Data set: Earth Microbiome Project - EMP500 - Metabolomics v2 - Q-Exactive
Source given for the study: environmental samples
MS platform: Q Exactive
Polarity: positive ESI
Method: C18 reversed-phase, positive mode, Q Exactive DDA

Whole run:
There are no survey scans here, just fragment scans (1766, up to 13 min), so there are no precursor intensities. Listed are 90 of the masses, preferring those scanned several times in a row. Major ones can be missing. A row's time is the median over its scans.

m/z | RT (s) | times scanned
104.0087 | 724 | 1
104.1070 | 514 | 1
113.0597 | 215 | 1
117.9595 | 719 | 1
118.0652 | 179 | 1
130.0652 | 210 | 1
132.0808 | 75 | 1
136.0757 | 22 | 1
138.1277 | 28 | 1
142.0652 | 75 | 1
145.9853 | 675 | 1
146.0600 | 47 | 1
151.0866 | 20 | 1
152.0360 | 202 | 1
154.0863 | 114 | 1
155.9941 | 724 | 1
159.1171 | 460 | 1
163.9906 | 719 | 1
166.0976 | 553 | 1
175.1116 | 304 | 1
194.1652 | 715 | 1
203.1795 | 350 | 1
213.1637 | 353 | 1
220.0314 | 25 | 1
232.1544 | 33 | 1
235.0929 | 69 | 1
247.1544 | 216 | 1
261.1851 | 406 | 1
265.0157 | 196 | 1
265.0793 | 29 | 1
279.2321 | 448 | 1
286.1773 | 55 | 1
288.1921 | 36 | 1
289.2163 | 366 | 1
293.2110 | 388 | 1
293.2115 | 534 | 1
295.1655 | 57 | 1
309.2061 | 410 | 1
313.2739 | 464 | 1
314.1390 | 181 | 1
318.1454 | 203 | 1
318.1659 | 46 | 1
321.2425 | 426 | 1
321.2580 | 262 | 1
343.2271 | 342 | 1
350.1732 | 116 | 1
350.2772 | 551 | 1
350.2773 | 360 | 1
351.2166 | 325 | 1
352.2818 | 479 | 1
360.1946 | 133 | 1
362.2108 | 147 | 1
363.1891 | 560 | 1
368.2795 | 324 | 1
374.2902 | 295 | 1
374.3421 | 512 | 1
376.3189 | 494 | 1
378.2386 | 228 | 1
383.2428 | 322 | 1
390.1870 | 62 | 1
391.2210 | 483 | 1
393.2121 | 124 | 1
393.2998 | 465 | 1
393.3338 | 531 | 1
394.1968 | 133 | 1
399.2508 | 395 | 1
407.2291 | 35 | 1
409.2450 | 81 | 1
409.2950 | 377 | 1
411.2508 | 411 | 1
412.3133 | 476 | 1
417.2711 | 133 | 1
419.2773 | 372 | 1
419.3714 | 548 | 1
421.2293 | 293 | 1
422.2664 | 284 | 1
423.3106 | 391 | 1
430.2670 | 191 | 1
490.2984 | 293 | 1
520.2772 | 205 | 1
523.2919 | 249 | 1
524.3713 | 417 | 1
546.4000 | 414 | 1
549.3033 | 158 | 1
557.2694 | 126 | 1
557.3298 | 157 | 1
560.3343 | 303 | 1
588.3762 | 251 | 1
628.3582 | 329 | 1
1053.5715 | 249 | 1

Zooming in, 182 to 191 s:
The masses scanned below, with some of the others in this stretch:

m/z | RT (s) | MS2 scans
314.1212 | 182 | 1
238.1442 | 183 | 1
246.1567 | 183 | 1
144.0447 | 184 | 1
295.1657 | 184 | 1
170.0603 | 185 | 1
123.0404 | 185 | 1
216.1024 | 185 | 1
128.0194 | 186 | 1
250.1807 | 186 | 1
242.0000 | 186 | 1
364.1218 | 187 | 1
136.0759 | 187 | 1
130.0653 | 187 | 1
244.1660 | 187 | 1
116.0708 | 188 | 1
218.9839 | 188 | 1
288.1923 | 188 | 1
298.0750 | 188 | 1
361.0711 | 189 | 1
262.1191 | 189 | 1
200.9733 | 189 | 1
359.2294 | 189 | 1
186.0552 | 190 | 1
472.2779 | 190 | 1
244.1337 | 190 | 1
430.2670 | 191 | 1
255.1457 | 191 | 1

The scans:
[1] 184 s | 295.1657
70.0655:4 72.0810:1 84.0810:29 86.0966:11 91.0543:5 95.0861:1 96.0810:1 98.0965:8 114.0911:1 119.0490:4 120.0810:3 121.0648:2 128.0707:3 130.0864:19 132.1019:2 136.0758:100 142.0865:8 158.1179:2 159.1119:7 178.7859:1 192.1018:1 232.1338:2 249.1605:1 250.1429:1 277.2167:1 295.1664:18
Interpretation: H-Tyr-Ile-OH, CCC(C)C(NC(=O)C(N)Cc1ccc(O)cc1)C(=O)O or a close isomer (C15H22N2O4, [M+H]+). Estimated probability 0.90. Class: Carboxylic acids and derivatives.
Candidates for C15H22N2O4 [M+H]+, with the chance of each:
- H-Tyr-Ile-OH, CCC(C)C(NC(=O)C(N)Cc1ccc(O)cc1)C(=O)O: 8%
- H-Tyr-Leu-OH, CC(C)CC(NC(=O)C(N)Cc1ccc(O)cc1)C(=O)O: 8%
- not listed: 84%
Annotated peaks:
- 84.0810: C5H10N+
- 86.0966: C5H12N+
- 91.0543: C7H7+
- 98.0965: C6H12N+
- 119.0490: C8H7O+
- 130.0864: C6H12NO2+
- 136.0758: C8H10NO+
- 142.0865: C7H12NO2+
- 159.1119: C7H15N2O2+
- 295.1664: C15H23N2O4+ precursor

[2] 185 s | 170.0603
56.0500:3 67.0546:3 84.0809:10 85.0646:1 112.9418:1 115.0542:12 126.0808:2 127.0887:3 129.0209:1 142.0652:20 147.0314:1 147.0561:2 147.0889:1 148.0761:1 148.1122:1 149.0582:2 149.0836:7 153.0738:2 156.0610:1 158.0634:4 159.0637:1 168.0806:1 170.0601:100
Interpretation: Composition C11H8NO+; not identified further.

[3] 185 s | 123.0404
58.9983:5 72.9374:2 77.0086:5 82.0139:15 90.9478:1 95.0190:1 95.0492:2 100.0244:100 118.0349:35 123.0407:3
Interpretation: Reads as magnesium adduct ion (MgC4H7N2O+). Estimated probability 0.89.

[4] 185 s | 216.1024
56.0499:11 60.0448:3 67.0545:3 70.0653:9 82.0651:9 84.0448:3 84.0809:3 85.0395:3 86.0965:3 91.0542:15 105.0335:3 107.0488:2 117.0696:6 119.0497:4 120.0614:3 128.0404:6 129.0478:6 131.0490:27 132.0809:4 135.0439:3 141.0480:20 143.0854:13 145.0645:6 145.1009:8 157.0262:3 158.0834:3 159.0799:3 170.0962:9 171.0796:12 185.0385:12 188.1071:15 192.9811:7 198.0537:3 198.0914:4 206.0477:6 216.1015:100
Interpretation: Composition C13H14NO2+; not identified further. Estimated probability 0.99.
Annotated peaks:
- 56.0499: C3H6N+
- 60.0448: C2H6NO+
- 67.0545: C5H7+
- 70.0653: C4H8N+
- 82.0651: C5H8N+
- 84.0448: C4H6NO+
- 84.0809: C5H10N+
- 91.0542: C7H7+
- 105.0335: C7H5O+
- 107.0488: C7H7O+
- 117.0696: C9H9+ (loss of C4H5NO2)
- 119.0497: C8H7O+ (loss of C5H7NO)
- 131.0490: C9H7O+ (loss of C4H7NO)
- 132.0809: C9H10N+ (loss of C4H4O2)
- 135.0439: C8H7O2+ (loss of C5H7N)
- 143.0854: C11H11+ (loss of C2H3NO2)
- 145.0645: C10H9O+ (loss of C3H5NO)
- 145.1009: C11H13+ (loss of C2HNO2)
- 159.0799: C11H11O+ (loss of C2H3NO)
- 170.0962: C12H12N+ (loss of CH2O2)
- 171.0796: C12H11O+ (loss of CH3NO)
- 188.1071: C12H14NO+ (loss of CO)
- 198.0914: C13H12NO+ (loss of H2O)
- 216.1015: C13H14NO2+ precursor

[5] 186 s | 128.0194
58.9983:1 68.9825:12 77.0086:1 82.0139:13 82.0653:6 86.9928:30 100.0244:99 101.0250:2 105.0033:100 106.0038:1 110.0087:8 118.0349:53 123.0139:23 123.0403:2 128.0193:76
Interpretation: Reads as magnesium adduct ion (MgC3H6NO3+). Estimated probability 0.73.

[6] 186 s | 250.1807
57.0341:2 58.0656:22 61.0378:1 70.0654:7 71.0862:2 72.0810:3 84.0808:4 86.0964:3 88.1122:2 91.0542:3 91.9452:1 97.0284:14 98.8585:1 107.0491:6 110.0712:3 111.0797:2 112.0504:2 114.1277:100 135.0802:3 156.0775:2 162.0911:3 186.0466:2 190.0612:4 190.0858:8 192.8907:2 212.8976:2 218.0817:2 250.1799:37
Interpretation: Ion C15H24NO2+, likely [M+H]+ of C15H23NO2; structure open. Estimated probability 0.90.
Annotated peaks:
- 58.0656: C3H8N+
- 70.0654: C4H8N+
- 84.0808: C5H10N+
- 97.0284: C5H5O2+
- 107.0491: C7H7O+
- 114.1277: C7H16N+
- 250.1799: C15H24NO2+ precursor

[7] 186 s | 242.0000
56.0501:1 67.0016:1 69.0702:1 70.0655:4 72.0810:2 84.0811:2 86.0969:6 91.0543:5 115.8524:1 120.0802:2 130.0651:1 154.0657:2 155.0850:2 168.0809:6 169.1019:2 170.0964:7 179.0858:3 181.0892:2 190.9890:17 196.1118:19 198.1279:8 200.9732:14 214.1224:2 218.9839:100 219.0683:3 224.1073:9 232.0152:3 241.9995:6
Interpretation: Reads as inorganic or metal-containing ion. Estimated probability 0.80.

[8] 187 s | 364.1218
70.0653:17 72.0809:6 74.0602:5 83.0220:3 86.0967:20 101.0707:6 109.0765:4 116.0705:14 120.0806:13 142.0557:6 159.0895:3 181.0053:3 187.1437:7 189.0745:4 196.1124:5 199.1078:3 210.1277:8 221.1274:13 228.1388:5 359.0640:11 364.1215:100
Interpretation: Small ions: 120.0806 C8H10N+, 116.0705 C5H10NO2+, 109.0765 C6H9N2+, 101.0707 C4H9N2O+, 86.0967 C5H12N+, 74.0602 C3H8NO+, 72.0809 C4H10N+, 70.0653 C4H8N+.

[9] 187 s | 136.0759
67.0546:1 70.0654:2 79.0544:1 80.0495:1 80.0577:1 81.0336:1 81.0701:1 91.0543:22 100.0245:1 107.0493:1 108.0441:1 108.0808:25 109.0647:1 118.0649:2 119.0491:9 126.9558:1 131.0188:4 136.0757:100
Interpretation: Composition C8H10NO+; not identified further. Estimated probability 1.00.
Annotated peaks:
- 70.0654: C4H8N+ (loss of C4H2O)
- 79.0544: C6H7+ (loss of C2H3NO)
- 80.0495: C5H6N+ (loss of C3H4O)
- 81.0336: C5H5O+ (loss of C3H5N)
- 81.0701: C6H9+ (loss of C2HNO)
- 91.0543: C7H7+ (loss of CH3NO)
- 108.0808: C7H10N+ (loss of CO)
- 118.0649: C8H8N+ (loss of H2O)
- 119.0491: C8H7O+ (loss of NH3)
- 136.0757: C8H10NO+ precursor

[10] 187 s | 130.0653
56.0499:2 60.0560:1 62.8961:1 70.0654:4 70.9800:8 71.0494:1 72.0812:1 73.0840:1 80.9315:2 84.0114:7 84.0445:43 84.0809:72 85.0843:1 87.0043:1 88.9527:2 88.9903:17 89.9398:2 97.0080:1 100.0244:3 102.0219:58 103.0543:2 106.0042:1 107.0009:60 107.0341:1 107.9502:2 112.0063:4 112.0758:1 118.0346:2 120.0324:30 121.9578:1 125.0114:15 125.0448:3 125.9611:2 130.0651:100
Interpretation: Ion formula probably C9H8N+. This scan alone may not settle the call. Some main peaks are unassigned, so the spectrum may be mixed.

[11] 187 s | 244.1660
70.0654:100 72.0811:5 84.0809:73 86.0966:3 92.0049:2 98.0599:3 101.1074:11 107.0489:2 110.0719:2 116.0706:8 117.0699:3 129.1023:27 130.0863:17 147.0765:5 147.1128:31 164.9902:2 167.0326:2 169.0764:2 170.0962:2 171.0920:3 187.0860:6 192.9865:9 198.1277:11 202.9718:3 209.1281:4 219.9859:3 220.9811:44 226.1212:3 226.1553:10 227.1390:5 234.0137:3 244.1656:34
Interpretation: Ion C11H22N3O3+, likely [M+H]+ of C11H21N3O3; structure open. Estimated probability 0.94. Class: Carboxylic acids and derivatives.
Annotated peaks:
- 70.0654: C4H8N+
- 72.0811: C4H10N+
- 84.0809: C5H10N+
- 101.1074: C5H13N2+
- 116.0706: C5H10NO2+
- 129.1023: C6H13N2O+
- 130.0863: C6H12NO2+
- 147.0765: C5H11N2O3+ (loss of C6H11N)
- 147.1128: C6H15N2O2+ (loss of C5H7NO)
- 209.1281: C11H17N2O2+ (loss of H2O + NH3)
- 226.1553: C11H20N3O2+ (loss of H2O)
- 227.1390: C11H19N2O3+ (loss of NH3)
- 244.1656: C11H22N3O3+ precursor

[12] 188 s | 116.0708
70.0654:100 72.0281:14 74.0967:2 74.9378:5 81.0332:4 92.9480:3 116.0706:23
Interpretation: Ion C5H10NO2+, likely [M+H]+ of C5H9NO2; structure open. Estimated probability 0.86. Class: Carboxylic acids and derivatives.
Candidates for C5H9NO2 [M+H]+, with the chance of each:
- Proline, O=C(O)C1CCCN1: 45%
- not listed: 55%
Annotated peaks:
- 70.0654: C4H8N+ (loss of CH2O2)
- 81.0332: C5H5O+ (loss of H2O + NH3)
- 116.0706: C5H10NO2+ precursor

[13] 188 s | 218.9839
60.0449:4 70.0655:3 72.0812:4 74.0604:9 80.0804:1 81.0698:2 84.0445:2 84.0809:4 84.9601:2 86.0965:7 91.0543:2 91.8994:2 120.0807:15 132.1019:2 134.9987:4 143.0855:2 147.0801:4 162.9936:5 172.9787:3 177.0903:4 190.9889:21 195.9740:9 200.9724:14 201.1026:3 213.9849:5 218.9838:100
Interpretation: Ion formula probably C7H4N2NaO3S+. This spectrum alone may not be enough to confirm it.

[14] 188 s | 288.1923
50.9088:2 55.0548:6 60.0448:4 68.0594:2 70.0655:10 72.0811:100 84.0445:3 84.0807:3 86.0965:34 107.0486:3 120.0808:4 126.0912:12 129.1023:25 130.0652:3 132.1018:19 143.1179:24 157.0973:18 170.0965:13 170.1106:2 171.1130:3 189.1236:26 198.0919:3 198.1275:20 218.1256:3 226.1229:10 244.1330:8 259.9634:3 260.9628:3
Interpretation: Ion C13H26N3O4+, likely [M+H]+ of C13H25N3O4; structure open. Estimated probability 0.97. Class: Polypeptides.
Candidates for C13H25N3O4 [M+H]+, with the chance of each:
- Val-Gly-Ile, CCC(C)C(NC(=O)CNC(=O)C(N)C(C)C)C(=O)O: 19%
- Val-Gly-Leu, CC(C)CC(NC(=O)CNC(=O)C(N)C(C)C)C(=O)O: 9%
- not listed: 72%
Annotated peaks:
- 55.0548: C4H7+
- 60.0448: C2H6NO+
- 70.0655: C4H8N+
- 72.0811: C4H10N+
- 86.0965: C5H12N+
- 126.0912: C7H12NO+
- 129.1023: C6H13N2O+
- 132.1018: C6H14NO2+
- 143.1179: C7H15N2O+
- 157.0973: C7H13N2O2+
- 170.0965: C12H12N+
- 189.1236: C8H17N2O3+ (loss of C5H9NO)

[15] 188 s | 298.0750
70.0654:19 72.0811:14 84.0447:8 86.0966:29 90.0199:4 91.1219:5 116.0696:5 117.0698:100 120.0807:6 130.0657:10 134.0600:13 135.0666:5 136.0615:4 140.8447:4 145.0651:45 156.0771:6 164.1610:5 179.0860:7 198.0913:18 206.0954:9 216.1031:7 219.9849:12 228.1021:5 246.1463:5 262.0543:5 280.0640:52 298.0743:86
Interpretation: Ion C13H16NO5S+, likely [M+H]+ of C13H15NO5S; structure open. This scan alone may not settle the call. Estimated probability 0.73.
Annotated peaks:
- 70.0654: C4H8N+
- 72.0811: C4H10N+
- 84.0447: C4H6NO+
- 86.0966: C5H12N+
- 117.0698: C9H9+
- 120.0807: C8H10N+
- 130.0657: C9H8N+
- 134.0600: C8H8NO+
- 145.0651: C10H9O+
- 198.0913: C13H12NO+
- 280.0640: C13H14NO4S+ (loss of H2O)
- 298.0743: C13H16NO5S+ precursor

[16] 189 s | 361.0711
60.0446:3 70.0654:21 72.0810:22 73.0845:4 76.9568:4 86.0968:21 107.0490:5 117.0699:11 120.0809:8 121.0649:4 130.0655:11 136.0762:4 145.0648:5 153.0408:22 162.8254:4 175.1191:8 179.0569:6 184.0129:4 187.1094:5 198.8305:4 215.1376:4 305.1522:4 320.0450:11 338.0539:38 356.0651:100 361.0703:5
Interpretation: Small ions: 130.0655 C9H8N+, 120.0809 C8H10N+, 117.0699 C9H9+, 107.0490 C7H7O+, 86.0968 C5H12N+, 72.0810 C4H10N+, 70.0654 C4H8N+.

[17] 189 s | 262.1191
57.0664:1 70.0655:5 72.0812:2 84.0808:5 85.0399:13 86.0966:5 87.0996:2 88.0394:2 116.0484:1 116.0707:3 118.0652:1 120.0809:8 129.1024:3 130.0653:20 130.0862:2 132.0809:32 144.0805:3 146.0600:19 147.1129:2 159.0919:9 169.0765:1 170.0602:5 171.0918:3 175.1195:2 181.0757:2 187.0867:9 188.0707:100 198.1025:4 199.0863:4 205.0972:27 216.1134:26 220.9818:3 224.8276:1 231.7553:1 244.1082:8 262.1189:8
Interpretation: Tentatively Glycyl-tryptophan, NCC(=O)NC(Cc1c[nH]c2ccccc12)C(=O)O or a related isomer (C13H15N3O3, [M+H]+). Estimated probability 0.68. Class: Carboxylic acids and derivatives.
Annotated peaks:
- 70.0655: C4H8N+
- 84.0808: C5H10N+
- 85.0399: C3H5N2O+
- 86.0966: C5H12N+
- 120.0809: C8H10N+
- 130.0653: C9H8N+
- 132.0809: C9H10N+
- 146.0600: C9H8NO+
- 159.0919: C10H11N2+
- 170.0602: C11H8NO+ (loss of C2H8N2O2)
- 187.0867: C11H11N2O+ (loss of C2H5NO2)
- 188.0707: C11H10NO2+ (loss of C2H6N2O)
- 198.1025: C12H12N3+ (loss of CH2O2 + H2O)
- 199.0863: C12H11N2O+ (loss of CH5NO2)
- 205.0972: C11H13N2O2+ (loss of C2H3NO)
- 216.1134: C12H14N3O+ (loss of CH2O2)
- 244.1082: C13H14N3O2+ (loss of H2O)
- 262.1189: C13H16N3O3+ precursor

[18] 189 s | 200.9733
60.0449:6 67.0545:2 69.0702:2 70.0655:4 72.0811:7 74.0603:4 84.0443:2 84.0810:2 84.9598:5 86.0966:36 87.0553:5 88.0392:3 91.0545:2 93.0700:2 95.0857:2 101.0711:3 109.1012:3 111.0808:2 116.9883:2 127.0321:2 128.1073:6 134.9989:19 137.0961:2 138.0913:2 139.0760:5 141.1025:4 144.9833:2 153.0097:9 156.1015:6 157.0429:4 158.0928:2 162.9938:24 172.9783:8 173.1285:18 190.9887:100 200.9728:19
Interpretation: No annotation.

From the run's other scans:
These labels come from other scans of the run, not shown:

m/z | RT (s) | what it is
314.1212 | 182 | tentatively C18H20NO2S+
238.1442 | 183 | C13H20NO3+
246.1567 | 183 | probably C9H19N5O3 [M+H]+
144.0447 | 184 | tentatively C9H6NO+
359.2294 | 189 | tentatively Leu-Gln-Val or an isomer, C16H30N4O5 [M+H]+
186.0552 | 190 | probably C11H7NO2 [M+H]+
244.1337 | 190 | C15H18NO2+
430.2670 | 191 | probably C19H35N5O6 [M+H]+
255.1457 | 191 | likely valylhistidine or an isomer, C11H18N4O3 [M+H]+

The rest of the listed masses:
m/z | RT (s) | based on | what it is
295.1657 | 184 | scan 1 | H-Tyr-Ile-OH or an isomer, C15H22N2O4 [M+H]+
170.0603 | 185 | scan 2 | probably C11H8NO+
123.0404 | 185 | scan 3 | probably a magnesium adduct ion
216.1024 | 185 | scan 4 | C13H14NO2+
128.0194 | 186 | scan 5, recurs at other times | probably a magnesium adduct ion (perhaps background, or a peak's tail)
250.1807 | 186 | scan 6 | probably C15H23NO2 [M+H]+
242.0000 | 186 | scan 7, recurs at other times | probably an inorganic or metal-containing ion (perhaps background, or a peak's tail)
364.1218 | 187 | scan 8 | unlabelled
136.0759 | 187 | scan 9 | C8H10NO+
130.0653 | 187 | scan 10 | tentatively C9H8N+ (the spectrum may be mixed)
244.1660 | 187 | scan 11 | probably C11H21N3O3 [M+H]+
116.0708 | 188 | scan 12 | probably C5H9NO2 [M+H]+
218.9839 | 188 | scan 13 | tentatively C7H4N2NaO3S+
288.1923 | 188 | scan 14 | probably C13H25N3O4 [M+H]+
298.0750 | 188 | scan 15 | probably C13H15NO5S [M+H]+
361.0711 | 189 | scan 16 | unlabelled
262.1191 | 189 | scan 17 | tentatively Glycyl-tryptophan or an isomer, C13H15N3O3 [M+H]+
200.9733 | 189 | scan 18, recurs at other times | unlabelled (perhaps background, or a peak's tail)
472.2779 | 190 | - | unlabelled